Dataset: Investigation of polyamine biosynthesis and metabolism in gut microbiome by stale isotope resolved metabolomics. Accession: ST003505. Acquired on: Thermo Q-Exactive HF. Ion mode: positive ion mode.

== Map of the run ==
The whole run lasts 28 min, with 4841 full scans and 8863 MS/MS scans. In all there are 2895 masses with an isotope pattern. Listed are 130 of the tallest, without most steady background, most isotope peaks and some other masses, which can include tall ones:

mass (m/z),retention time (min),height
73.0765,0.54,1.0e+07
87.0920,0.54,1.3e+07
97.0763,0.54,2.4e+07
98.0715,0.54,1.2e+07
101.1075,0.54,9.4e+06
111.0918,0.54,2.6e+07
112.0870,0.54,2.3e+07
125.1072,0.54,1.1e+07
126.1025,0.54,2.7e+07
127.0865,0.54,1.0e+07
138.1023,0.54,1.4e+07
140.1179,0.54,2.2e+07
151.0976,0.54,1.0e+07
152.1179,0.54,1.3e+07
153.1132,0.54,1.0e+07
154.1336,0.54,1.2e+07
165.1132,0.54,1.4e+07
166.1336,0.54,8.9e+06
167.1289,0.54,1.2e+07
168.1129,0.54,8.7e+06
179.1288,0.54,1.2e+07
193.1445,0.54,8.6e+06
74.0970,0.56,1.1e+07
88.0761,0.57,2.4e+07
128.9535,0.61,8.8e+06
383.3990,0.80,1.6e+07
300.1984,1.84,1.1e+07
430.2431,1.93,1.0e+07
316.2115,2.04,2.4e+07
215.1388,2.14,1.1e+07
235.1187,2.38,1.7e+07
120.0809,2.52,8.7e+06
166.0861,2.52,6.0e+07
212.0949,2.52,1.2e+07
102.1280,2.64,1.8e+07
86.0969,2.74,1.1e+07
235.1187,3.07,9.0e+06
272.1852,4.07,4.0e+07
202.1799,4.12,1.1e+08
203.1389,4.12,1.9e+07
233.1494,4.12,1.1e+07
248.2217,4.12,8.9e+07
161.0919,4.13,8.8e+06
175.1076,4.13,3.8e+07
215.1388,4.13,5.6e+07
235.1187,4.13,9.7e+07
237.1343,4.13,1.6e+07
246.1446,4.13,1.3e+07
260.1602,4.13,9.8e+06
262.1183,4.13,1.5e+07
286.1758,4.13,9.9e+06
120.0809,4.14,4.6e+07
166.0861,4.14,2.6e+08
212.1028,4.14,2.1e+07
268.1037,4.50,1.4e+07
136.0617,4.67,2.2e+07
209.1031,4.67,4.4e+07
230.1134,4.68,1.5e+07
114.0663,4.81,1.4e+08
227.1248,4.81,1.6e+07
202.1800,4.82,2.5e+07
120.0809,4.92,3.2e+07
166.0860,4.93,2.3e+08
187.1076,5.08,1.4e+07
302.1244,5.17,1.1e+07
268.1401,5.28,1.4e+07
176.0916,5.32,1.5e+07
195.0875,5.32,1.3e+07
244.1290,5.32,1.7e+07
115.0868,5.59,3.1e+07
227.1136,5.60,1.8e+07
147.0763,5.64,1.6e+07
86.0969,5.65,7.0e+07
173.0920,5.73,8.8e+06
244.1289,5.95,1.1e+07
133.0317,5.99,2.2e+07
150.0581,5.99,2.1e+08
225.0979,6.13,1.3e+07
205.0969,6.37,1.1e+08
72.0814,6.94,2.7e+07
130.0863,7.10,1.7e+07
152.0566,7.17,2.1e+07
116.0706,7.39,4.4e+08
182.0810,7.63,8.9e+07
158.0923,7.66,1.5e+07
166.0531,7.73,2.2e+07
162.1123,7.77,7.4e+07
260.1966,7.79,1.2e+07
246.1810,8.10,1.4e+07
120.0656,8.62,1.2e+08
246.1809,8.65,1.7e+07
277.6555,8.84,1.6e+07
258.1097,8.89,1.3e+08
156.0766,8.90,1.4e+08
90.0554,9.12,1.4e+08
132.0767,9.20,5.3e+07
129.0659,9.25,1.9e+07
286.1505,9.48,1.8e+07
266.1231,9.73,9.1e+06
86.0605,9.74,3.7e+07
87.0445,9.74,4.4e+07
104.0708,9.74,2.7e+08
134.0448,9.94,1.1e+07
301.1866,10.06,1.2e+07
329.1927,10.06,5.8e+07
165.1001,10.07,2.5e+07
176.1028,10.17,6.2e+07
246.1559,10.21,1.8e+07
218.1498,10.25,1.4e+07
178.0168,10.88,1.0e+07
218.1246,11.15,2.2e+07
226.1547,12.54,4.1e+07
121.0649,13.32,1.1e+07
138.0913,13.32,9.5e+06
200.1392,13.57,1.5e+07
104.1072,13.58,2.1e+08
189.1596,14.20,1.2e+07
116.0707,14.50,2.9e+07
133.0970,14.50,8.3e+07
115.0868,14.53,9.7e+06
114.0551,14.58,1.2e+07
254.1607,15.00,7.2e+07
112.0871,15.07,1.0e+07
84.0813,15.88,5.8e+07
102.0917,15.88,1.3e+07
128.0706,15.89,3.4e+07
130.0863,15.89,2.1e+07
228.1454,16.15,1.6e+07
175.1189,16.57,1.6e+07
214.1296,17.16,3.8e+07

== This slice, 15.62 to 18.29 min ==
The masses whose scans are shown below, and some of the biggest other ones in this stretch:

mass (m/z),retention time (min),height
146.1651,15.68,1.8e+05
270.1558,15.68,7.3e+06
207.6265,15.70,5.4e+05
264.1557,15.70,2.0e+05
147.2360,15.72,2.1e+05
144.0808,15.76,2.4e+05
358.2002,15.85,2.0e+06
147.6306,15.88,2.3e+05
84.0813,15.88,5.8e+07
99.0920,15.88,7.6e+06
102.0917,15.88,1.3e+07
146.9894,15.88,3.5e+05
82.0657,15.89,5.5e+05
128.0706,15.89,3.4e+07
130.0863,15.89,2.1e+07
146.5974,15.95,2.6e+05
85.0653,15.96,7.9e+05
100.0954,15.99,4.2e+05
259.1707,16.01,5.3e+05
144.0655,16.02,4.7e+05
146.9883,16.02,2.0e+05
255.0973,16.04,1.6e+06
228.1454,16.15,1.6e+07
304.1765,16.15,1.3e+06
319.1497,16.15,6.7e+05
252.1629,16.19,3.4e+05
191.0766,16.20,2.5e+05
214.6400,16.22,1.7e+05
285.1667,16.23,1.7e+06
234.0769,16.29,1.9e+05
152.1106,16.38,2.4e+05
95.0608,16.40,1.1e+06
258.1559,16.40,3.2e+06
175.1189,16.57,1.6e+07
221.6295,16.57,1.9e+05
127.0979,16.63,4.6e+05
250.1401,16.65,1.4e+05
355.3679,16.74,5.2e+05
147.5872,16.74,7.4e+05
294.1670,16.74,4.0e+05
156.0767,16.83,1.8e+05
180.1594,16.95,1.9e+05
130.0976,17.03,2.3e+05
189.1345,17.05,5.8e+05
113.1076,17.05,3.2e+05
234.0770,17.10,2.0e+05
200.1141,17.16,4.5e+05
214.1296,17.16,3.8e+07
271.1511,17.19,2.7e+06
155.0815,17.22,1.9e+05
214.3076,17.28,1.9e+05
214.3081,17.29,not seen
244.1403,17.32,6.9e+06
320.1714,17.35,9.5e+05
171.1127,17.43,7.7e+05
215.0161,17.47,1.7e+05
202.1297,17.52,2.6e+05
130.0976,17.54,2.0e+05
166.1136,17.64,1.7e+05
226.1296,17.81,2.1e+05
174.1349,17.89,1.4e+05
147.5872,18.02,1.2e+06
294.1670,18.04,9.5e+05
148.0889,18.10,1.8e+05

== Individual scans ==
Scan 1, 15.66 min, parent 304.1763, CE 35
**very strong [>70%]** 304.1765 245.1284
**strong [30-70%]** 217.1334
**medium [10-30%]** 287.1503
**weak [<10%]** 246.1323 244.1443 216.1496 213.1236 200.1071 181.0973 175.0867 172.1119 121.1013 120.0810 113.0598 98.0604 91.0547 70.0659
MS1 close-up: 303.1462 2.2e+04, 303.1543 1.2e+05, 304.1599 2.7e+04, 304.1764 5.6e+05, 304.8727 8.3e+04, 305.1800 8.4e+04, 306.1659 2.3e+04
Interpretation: Likely N=C(N)NCCCC1NC(=O)C(Cc2ccccc2)NC1=O or a close isomer (C15H21N5O2, [M+H]+). (p = 0.74).
Peak assignments:
  304.1765: precursor
  287.1503: C15H19N4O2+ (NH3 lost)
  245.1284: C14H17N2O2+ (CH5N3 lost)
  244.1443: C14H18N3O+ (CH4N2O lost)
  217.1334: C13H17N2O+ (C2H5N3O lost)
  200.1071: C13H14NO+
  120.0810: C8H10N+
  113.0598: C6H9O2+
  98.0604: C5H8NO+

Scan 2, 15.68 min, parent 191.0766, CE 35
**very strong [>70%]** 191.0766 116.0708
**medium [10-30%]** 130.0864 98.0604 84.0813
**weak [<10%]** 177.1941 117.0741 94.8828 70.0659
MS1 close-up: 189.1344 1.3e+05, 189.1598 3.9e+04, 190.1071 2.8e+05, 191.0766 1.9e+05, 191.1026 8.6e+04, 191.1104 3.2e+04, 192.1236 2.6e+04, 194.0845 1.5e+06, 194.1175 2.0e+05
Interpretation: No confident formula. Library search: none.

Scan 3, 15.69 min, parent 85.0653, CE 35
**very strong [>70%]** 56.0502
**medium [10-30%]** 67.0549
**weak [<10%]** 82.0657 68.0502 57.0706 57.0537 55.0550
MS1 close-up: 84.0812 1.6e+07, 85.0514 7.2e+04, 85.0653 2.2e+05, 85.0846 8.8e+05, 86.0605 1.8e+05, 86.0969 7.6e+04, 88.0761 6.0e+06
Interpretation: Low-mass fragments fit 67.0549 C5H7+. No confident formula. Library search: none. The spectrum may be mixed.

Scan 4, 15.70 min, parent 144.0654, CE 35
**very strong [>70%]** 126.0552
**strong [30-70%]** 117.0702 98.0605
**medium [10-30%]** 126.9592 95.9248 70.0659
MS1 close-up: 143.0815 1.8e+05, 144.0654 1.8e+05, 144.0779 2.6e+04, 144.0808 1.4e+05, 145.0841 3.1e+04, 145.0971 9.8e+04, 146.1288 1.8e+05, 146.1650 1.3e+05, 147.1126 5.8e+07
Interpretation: Likely formula C6H9NO3 ([M+H]+, ion C6H10NO3+). (p = 0.73).
Peak assignments:
  126.0552: C6H8NO2+ (H2O lost)
  98.0605: C5H8NO+ (CH2O2 lost)
  70.0659: C4H8N+ (C2H2O3 lost)

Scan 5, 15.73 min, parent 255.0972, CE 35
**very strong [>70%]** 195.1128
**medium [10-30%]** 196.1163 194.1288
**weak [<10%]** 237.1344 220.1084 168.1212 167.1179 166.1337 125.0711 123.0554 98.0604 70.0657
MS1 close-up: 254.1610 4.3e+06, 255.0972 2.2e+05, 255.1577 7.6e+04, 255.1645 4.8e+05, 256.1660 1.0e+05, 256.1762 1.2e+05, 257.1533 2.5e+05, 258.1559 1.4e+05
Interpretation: [M]+ of C11H15N2O5, probably Nicotinamide riboside, NC(=O)c1ccc[n+](C2OC(CO)C(O)C2O)c1. A better scan would help confirm this. (p = 0.75) The spectrum may be mixed.
Ranked candidates for C11H15N2O5 [M]+:
  Nicotinamide riboside, NC(=O)c1ccc[n+](C2OC(CO)C(O)C2O)c1: 75%
  not listed: 25%
Peak assignments:
  167.1179: C9H15N2O+ (C2O4 lost)
  123.0554: C6H7N2O+

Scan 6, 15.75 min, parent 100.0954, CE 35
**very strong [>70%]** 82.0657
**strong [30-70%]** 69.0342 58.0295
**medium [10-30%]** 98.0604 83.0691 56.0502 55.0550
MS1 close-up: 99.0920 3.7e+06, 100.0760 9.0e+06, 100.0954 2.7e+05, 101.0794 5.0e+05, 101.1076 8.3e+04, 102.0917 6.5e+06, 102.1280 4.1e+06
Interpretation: No confident formula. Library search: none. The spectrum may be mixed.

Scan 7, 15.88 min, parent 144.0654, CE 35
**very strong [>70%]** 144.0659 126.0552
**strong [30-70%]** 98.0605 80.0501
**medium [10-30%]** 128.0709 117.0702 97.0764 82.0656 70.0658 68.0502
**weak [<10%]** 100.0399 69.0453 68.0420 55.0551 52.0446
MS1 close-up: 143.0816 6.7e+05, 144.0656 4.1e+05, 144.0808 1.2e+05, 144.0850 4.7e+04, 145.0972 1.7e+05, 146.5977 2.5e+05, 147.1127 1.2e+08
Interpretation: Likely formula C6H9NO3 ([M+H]+, ion C6H10NO3+). (p = 0.75).
Peak assignments:
  144.0659: precursor
  126.0552: C6H8NO2+ (H2O lost)
  100.0399: C4H6NO2+ (C2H4O lost)
  98.0605: C5H8NO+ (CH2O2 lost)
  82.0656: C5H8N+ (CH2O3 lost)
  80.0501: C5H6N+ (CH2O2 + H2O lost)
  70.0658: C4H8N+ (C2H2O3 lost)
  68.0502: C4H6N+ (C2H4O3 lost)
  55.0551: C4H7+ (C2H3NO3 lost)

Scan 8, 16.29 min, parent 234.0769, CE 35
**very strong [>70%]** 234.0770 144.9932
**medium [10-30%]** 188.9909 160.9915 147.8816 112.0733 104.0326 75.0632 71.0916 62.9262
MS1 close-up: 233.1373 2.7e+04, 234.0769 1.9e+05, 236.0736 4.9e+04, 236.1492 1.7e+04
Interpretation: The ion is C7H17NNaO4S+. This ion alone may not settle the call. (p = 0.98).
Peak assignments:
  234.0770: precursor
  144.9932: C3H6NaO3S+ (C4H11NO lost)
  112.0733: C4H11NNaO+

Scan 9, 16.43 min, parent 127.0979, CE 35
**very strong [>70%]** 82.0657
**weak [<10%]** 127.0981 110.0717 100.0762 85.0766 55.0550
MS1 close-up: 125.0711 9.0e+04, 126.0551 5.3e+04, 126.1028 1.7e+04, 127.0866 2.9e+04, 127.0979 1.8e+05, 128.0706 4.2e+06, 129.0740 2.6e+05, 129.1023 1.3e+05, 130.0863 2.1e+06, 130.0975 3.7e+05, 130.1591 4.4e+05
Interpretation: The ion is C5H11N4+.

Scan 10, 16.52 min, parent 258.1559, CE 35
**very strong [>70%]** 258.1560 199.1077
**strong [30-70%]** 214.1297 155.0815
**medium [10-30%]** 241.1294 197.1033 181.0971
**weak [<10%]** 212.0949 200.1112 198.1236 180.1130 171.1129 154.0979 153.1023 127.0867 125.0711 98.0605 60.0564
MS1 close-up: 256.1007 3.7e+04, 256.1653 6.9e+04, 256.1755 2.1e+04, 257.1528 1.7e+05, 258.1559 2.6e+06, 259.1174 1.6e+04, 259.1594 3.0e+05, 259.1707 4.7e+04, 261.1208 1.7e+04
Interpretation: Likely formula C10H19N5O3 ([M+H]+, ion C10H20N5O3+). (p = 0.97).
Ranked candidates for C10H19N5O3 [M+H]+:
  CC(O)C1NC(=O)C(CCCNC(=N)N)NC1=O (in silico): 13%
  not listed: 87%
Peak assignments:
  258.1560: precursor
  241.1294: C10H17N4O3+ (NH3 lost)
  214.1297: C8H16N5O2+ (C2H4O lost)
  199.1077: C9H15N2O3+ (CH5N3 lost)
  198.1236: C9H16N3O2+ (CH4N2O lost)
  197.1033: C8H13N4O2+ (C2H7NO lost)
  181.0971: C9H13N2O2+ (CH7N3O lost)
  155.0815: C7H11N2O2+
  153.1023: C8H13N2O+
  125.0711: C6H9N2O+
  98.0605: C5H8NO+

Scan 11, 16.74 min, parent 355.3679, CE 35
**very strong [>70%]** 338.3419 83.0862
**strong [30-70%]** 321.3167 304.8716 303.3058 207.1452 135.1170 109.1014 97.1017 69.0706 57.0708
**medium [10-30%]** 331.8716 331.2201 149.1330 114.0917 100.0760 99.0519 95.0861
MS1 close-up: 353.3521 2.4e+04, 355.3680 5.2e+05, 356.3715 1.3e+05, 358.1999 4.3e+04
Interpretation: The ion is C22H47N2O+. (p = 0.96).
Peak assignments:
  338.3419: C22H44NO+ (NH3 lost)
  149.1330: C11H17+
  135.1170: C10H15+
  114.0917: C6H12NO+
  109.1014: C8H13+
  100.0760: C5H10NO+
  97.1017: C7H13+
  95.0861: C7H11+
  83.0862: C6H11+
  69.0706: C5H9+
  57.0708: C4H9+

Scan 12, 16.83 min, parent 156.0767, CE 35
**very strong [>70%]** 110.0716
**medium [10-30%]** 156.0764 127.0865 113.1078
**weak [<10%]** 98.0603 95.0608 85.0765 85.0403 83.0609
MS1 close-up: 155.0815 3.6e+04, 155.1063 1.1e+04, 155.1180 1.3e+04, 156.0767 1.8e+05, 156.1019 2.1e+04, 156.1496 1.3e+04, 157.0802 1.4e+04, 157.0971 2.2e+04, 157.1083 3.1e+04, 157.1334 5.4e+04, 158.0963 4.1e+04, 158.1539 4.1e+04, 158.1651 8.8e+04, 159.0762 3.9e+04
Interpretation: Tentatively histidine, NC(Cc1c[nH]cn1)C(=O)O or a related isomer (C6H9N3O2, [M+H]+). (p = 0.63).
Ranked candidates for C6H9N3O2 [M+H]+:
  histidine, NC(Cc1c[nH]cn1)C(=O)O: 45%
  not listed: 55%
Peak assignments:
  156.0764: precursor
  110.0716: C5H8N3+ (CH2O2 lost)
  98.0603: C5H8NO+ (CH2N2O lost)
  95.0608: C5H7N2+ (CH3NO2 lost)
  85.0765: C4H9N2+ (C2HNO2 lost)
  83.0609: C4H7N2+ (C2H3NO2 lost)

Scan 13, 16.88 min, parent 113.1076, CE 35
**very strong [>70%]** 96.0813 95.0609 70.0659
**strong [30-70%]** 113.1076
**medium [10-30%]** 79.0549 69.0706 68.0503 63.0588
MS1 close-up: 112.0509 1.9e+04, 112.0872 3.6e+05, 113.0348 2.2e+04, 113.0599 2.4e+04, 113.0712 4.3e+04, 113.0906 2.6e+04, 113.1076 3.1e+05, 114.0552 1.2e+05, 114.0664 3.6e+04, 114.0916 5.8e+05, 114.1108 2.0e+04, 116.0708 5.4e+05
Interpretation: Likely formula C6H12N2 ([M+H]+, ion C6H13N2+). (p = 0.88).
Peak assignments:
  113.1076: precursor
  96.0813: C6H10N+ (NH3 lost)
  70.0659: C4H8N+ (C2H5N lost)
  69.0706: C5H9+ (CH4N2 lost)
  68.0503: C4H6N+ (C2H7N lost)

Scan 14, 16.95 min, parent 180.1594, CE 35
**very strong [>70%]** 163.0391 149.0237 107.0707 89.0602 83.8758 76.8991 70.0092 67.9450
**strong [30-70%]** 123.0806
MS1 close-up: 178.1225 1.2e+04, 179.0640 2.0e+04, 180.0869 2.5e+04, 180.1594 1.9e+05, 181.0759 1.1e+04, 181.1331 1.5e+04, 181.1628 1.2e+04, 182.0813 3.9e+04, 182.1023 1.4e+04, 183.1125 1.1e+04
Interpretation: Ion formula probably C8H22NO3+. Some main peaks are unassigned, so the spectrum may be mixed.

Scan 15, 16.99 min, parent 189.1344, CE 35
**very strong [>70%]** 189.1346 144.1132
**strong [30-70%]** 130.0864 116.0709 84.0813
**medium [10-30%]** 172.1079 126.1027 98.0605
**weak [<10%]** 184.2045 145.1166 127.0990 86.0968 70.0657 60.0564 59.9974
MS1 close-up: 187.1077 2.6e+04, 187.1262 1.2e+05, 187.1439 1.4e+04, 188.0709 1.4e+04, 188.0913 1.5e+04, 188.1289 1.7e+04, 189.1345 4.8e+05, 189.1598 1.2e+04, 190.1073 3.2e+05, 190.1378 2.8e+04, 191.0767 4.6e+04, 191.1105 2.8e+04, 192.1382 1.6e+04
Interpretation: Likely formula C7H16N4O2 ([M+H]+, ion C7H17N4O2+). (p = 0.97).
Ranked candidates for C7H16N4O2 [M+H]+:
  Homoarginine, N=C(N)NCCCCC(N)C(=O)O: 19%
  3-methyl arginine, CC(CCN=C(N)N)C(N)C(=O)O: 5%
  5-(diaminomethylideneamino)-2-(methylamino)pentanoic acid, CNC(CCCN=C(N)N)C(=O)O: 4%
  not listed: 72%
Peak assignments:
  189.1346: precursor
  172.1079: C7H14N3O2+ (NH3 lost)
  144.1132: C6H14N3O+ (CH3NO lost)
  130.0864: C6H12NO2+ (CH5N3 lost)
  126.1027: C6H12N3+ (CH5NO2 lost)
  116.0709: C5H10NO2+ (C2H7N3 lost)
  98.0605: C5H8NO+ (C2H9N3O lost)
  86.0968: C5H12N+
  84.0813: C5H10N+
  70.0657: C4H8N+

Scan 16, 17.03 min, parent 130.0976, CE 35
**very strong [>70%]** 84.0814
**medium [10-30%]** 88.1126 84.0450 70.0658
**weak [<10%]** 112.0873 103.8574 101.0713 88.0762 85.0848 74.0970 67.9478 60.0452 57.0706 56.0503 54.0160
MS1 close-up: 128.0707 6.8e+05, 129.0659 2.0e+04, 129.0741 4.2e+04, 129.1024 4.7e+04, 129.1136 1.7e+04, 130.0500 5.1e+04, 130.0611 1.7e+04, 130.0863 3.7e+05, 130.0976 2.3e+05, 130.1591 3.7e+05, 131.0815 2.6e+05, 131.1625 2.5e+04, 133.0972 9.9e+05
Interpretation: The ion is C5H12N3O+. Possibly formed in the source. The spectrum may be mixed.

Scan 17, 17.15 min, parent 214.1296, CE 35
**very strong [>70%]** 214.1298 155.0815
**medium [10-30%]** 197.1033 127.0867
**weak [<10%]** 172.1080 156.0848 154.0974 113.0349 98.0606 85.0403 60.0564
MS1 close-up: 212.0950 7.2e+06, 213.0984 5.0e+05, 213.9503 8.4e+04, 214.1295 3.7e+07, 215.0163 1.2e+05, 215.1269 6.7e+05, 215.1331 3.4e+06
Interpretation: Likely formula C8H15N5O2 ([M+H]+, ion C8H16N5O2+). (p = 0.97).
Ranked candidates for C8H15N5O2 [M+H]+:
  2-[3-[(2S)-3,6-dioxopiperazin-2-yl]propyl]guanidine, NC(N)=NCCCC1NC(=O)CNC1=O: 46%
  not listed: 54%
Peak assignments:
  214.1298: precursor
  197.1033: C8H13N4O2+ (NH3 lost)
  155.0815: C7H11N2O2+ (CH5N3 lost)
  154.0974: C7H12N3O+ (CH4N2O lost)
  127.0867: C6H11N2O+ (C2H5N3O lost)

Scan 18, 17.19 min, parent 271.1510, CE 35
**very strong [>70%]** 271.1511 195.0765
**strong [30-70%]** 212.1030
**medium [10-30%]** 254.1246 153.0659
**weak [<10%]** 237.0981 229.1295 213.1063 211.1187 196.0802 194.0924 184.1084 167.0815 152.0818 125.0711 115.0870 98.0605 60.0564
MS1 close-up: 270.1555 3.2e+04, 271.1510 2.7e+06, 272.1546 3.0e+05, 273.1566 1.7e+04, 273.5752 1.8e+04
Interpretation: Likely formula C10H18N6O3 ([M+H]+, ion C10H19N6O3+). (p = 0.96).
Ranked candidates for C10H18N6O3 [M+H]+:
  N=C(N)NCCCC1NC(=O)C(CC(N)=O)NC1=O (in silico): 13%
  not listed: 87%
Peak assignments:
  271.1511: precursor
  254.1246: C10H16N5O3+ (NH3 lost)
  212.1030: C9H14N3O3+ (CH5N3 lost)
  211.1187: C9H15N4O2+ (CH4N2O lost)
  194.0924: C9H12N3O2+ (CH7N3O lost)
  153.0659: C7H9N2O2+
  152.0818: C7H10N3O+
  125.0711: C6H9N2O+

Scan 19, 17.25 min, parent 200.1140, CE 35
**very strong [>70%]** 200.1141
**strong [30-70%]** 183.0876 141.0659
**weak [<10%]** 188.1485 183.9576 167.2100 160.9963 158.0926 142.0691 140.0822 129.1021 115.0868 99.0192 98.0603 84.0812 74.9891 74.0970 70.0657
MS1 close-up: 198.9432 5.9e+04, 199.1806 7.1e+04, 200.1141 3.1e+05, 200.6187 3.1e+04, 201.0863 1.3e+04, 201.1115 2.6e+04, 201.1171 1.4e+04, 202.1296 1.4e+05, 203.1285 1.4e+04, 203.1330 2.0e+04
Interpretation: Likely formula C7H13N5O2 ([M+H]+, ion C7H14N5O2+). (p = 0.93).
Ranked candidates for C7H13N5O2 [M+H]+:
  2-[3-(2,5-dioxoimidazolidin-4-yl)propyl]guanidine, NC(N)=NCCCC1NC(=O)NC1=O: 34%
  2-[(1S)-1-(2,5-dioxoimidazolidin-4-yl)propyl]guanidine, CCC(N=C(N)N)C1NC(=O)NC1=O: 8%
  not listed: 58%
Peak assignments:
  200.1141: precursor
  183.0876: C7H11N4O2+ (NH3 lost)
  158.0926: C6H12N3O2+ (CH2N2 lost)
  141.0659: C6H9N2O2+ (CH5N3 lost)
  140.0822: C6H10N3O+ (CH4N2O lost)
  129.1021: C6H13N2O+ (CHN3O lost)
  115.0868: C5H11N2O+ (C2H3N3O lost)
  99.0192: C3H3N2O2+
  98.0603: C5H8NO+
  84.0812: C5H10N+
  74.0970: C4H12N+
  70.0657: C4H8N+

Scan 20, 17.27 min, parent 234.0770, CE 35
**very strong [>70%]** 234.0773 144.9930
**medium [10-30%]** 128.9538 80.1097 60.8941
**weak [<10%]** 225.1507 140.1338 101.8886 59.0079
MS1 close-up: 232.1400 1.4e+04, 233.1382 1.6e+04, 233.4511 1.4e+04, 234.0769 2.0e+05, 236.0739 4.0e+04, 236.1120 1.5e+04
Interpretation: The ion is C7H17NNaO4S+. This ion alone may not settle the call. (p = 0.98).
Peak assignments:
  234.0773: precursor
  144.9930: C3H6NaO3S+ (C4H11NO lost)

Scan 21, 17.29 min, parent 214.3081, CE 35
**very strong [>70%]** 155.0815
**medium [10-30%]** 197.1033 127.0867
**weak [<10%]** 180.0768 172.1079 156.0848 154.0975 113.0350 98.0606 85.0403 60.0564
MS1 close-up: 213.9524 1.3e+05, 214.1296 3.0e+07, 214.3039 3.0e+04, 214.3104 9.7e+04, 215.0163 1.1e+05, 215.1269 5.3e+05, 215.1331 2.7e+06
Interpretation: No confident formula. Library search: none. The spectrum may be mixed.

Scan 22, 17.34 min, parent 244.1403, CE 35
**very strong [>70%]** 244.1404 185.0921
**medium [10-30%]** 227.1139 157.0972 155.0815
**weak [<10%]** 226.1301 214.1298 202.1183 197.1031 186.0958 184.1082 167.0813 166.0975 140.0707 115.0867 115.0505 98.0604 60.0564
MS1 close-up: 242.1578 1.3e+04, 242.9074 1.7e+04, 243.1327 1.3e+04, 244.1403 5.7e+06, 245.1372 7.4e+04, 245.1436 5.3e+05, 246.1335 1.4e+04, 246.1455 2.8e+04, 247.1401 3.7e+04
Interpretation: Likely formula C9H17N5O3 ([M+H]+, ion C9H18N5O3+). (p = 1.00). Class: Carboxylic acids and derivatives.
Ranked candidates for C9H17N5O3 [M+H]+:
  N=C(N)NCCCC1NC(=O)C(CO)NC1=O (in silico): 11%
  not listed: 89%
Peak assignments:
  244.1404: precursor
  227.1139: C9H15N4O3+ (NH3 lost)
  214.1298: C8H16N5O2+ (CH2O lost)
  185.0921: C8H13N2O3+ (CH5N3 lost)
  184.1082: C8H14N3O2+ (CH4N2O lost)
  157.0972: C7H13N2O2+ (C2H5N3O lost)
  155.0815: C7H11N2O2+ (C2H7N3O lost)

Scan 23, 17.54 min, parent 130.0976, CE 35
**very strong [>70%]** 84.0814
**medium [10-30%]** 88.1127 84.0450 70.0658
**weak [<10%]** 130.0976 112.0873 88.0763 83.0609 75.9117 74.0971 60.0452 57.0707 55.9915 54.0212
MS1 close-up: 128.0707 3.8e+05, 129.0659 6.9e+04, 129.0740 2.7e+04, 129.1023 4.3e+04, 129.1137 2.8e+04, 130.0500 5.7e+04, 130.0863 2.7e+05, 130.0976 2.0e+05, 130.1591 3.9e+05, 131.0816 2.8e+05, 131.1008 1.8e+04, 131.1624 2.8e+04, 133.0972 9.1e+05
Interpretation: The ion is C5H12N3O+. Possibly formed in the source. The spectrum may be mixed.

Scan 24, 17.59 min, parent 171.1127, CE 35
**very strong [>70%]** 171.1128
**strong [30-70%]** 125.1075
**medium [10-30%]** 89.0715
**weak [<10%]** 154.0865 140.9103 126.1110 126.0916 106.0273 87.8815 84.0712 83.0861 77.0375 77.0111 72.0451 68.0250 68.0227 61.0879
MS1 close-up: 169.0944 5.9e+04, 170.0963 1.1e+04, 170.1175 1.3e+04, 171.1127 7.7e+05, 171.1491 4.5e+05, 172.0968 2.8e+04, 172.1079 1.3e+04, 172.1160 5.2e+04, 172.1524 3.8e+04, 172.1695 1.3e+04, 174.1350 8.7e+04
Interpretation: Likely formula C8H14N2O2 ([M+H]+, ion C8H15N2O2+). (p = 0.84).
Peak assignments:
  171.1128: precursor
  154.0865: C8H12NO2+ (NH3 lost)
  126.0916: C7H12NO+ (CH3NO lost)
  125.1075: C7H13N2+ (CH2O2 lost)
  89.0715: C3H9N2O+ (C5H6O lost)
  83.0861: C6H11+ (C2H4N2O2 lost)
  72.0451: C3H6NO+ (C5H9NO lost)

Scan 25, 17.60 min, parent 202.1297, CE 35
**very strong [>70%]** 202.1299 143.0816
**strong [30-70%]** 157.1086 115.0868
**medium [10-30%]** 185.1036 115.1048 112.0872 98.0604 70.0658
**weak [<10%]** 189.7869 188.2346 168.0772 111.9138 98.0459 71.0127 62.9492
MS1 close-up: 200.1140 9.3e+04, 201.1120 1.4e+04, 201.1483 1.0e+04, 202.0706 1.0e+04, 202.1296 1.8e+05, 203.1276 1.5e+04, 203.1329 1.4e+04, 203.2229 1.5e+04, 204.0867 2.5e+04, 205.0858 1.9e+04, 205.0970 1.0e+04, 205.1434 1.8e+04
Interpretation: Likely formula C7H15N5O2 ([M+H]+, ion C7H16N5O2+). (p = 0.96). Class: Carboxylic acids and derivatives.
Ranked candidates for C7H15N5O2 [M+H]+:
  5-(diaminomethylideneamino)-2-formamidopentanamide, NC(=O)C(CCCN=C(N)N)NC=O (in silico): 6%
  NC(N)=NCCCC(N)C(=O)NC=O (in silico): 5%
  3-amino-6-(diaminomethylideneamino)-2-oxohexanamide, NC(=O)C(=O)C(N)CCCN=C(N)N: 4%
  not listed: 85%
Peak assignments:
  202.1299: precursor
  185.1036: C7H13N4O2+ (NH3 lost)
  157.1086: C6H13N4O+ (CH3NO lost)
  143.0816: C6H11N2O2+ (CH5N3 lost)
  115.0868: C5H11N2O+ (C2H5N3O lost)
  112.0872: C5H10N3+ (C2H6N2O2 lost)
  98.0604: C5H8NO+
  71.0127: C3H3O2+
  70.0658: C4H8N+

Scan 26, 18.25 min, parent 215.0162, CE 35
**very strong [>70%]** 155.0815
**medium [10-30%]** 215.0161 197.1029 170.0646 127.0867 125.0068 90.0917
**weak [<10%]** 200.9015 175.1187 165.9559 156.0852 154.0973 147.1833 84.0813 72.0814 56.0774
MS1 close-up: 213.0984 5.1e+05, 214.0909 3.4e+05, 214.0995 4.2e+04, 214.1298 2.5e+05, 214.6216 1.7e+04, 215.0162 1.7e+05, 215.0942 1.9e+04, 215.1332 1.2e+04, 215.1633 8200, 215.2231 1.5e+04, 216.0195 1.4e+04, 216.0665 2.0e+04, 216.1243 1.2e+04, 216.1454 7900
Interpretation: No confident formula. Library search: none.

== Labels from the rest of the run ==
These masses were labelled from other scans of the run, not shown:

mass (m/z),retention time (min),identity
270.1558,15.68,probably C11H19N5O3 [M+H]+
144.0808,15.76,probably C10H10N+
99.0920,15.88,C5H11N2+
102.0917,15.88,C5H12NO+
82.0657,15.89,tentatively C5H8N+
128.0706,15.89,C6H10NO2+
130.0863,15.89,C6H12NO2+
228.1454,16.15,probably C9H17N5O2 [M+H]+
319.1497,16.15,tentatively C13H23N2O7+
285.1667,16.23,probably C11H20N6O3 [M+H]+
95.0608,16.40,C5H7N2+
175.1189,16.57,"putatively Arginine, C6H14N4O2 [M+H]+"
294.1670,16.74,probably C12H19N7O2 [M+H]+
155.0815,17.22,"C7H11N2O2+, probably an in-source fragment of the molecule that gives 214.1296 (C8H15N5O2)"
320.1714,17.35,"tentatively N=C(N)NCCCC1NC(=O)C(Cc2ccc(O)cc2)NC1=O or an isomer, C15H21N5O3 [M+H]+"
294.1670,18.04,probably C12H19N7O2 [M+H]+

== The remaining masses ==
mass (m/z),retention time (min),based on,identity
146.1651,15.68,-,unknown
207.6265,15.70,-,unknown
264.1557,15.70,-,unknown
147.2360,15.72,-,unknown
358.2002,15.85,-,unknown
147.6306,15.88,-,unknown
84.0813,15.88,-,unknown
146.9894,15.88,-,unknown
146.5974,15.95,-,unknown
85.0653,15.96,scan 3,unknown
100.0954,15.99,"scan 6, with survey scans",probably an isotope peak of 99.0920
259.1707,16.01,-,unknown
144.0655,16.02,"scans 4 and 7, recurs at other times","probably C6H9NO3 [M+H]+ (perhaps background, or a peak's tail)"
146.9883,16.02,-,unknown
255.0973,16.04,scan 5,"likely Nicotinamide riboside, C11H15N2O5 [M]+ (the spectrum may be mixed)"
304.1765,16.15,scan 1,"likely N=C(N)NCCCC1NC(=O)C(Cc2ccccc2)NC1=O or an isomer, C15H21N5O2 [M+H]+"
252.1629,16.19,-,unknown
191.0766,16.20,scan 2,unknown
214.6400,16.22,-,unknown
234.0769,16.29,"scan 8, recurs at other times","probably C7H17NNaO4S+ (perhaps background, or a peak's tail)"
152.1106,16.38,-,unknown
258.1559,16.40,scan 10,probably C10H19N5O3 [M+H]+
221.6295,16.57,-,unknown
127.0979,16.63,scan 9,probably C5H11N4+
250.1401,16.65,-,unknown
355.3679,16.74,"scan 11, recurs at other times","C22H47N2O+ (perhaps background, or a peak's tail)"
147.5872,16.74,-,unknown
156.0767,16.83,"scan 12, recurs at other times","tentatively histidine or an isomer, C6H9N3O2 [M+H]+ (perhaps background, or a peak's tail)"
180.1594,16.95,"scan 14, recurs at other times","tentatively C8H22NO3+ (the spectrum may be mixed) (perhaps background, or a peak's tail)"
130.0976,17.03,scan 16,probably C5H12N3O+ (the spectrum may be mixed)
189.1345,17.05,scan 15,probably C7H16N4O2 [M+H]+
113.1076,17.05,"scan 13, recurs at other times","probably C6H12N2 [M+H]+ (perhaps background, or a peak's tail)"
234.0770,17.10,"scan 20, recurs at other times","probably C7H17NNaO4S+ (perhaps background, or a peak's tail)"
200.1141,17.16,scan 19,probably C7H13N5O2 [M+H]+
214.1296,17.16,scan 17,probably C8H15N5O2 [M+H]+
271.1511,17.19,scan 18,probably C10H18N6O3 [M+H]+
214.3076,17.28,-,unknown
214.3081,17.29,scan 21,unknown
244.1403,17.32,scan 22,probably C9H17N5O3 [M+H]+
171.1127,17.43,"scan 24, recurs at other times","probably C8H14N2O2 [M+H]+ (perhaps background, or a peak's tail)"
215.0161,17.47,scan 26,unknown
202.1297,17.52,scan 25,probably C7H15N5O2 [M+H]+
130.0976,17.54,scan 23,probably C5H12N3O+ (the spectrum may be mixed)
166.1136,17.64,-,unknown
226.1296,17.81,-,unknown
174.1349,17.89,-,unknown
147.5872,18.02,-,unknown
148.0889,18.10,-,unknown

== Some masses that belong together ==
- At 17.16 min, 2 masses probably come from one molecule, C8H15N5O2: 214.1296 [M+H]+ and 155.0815 fragment.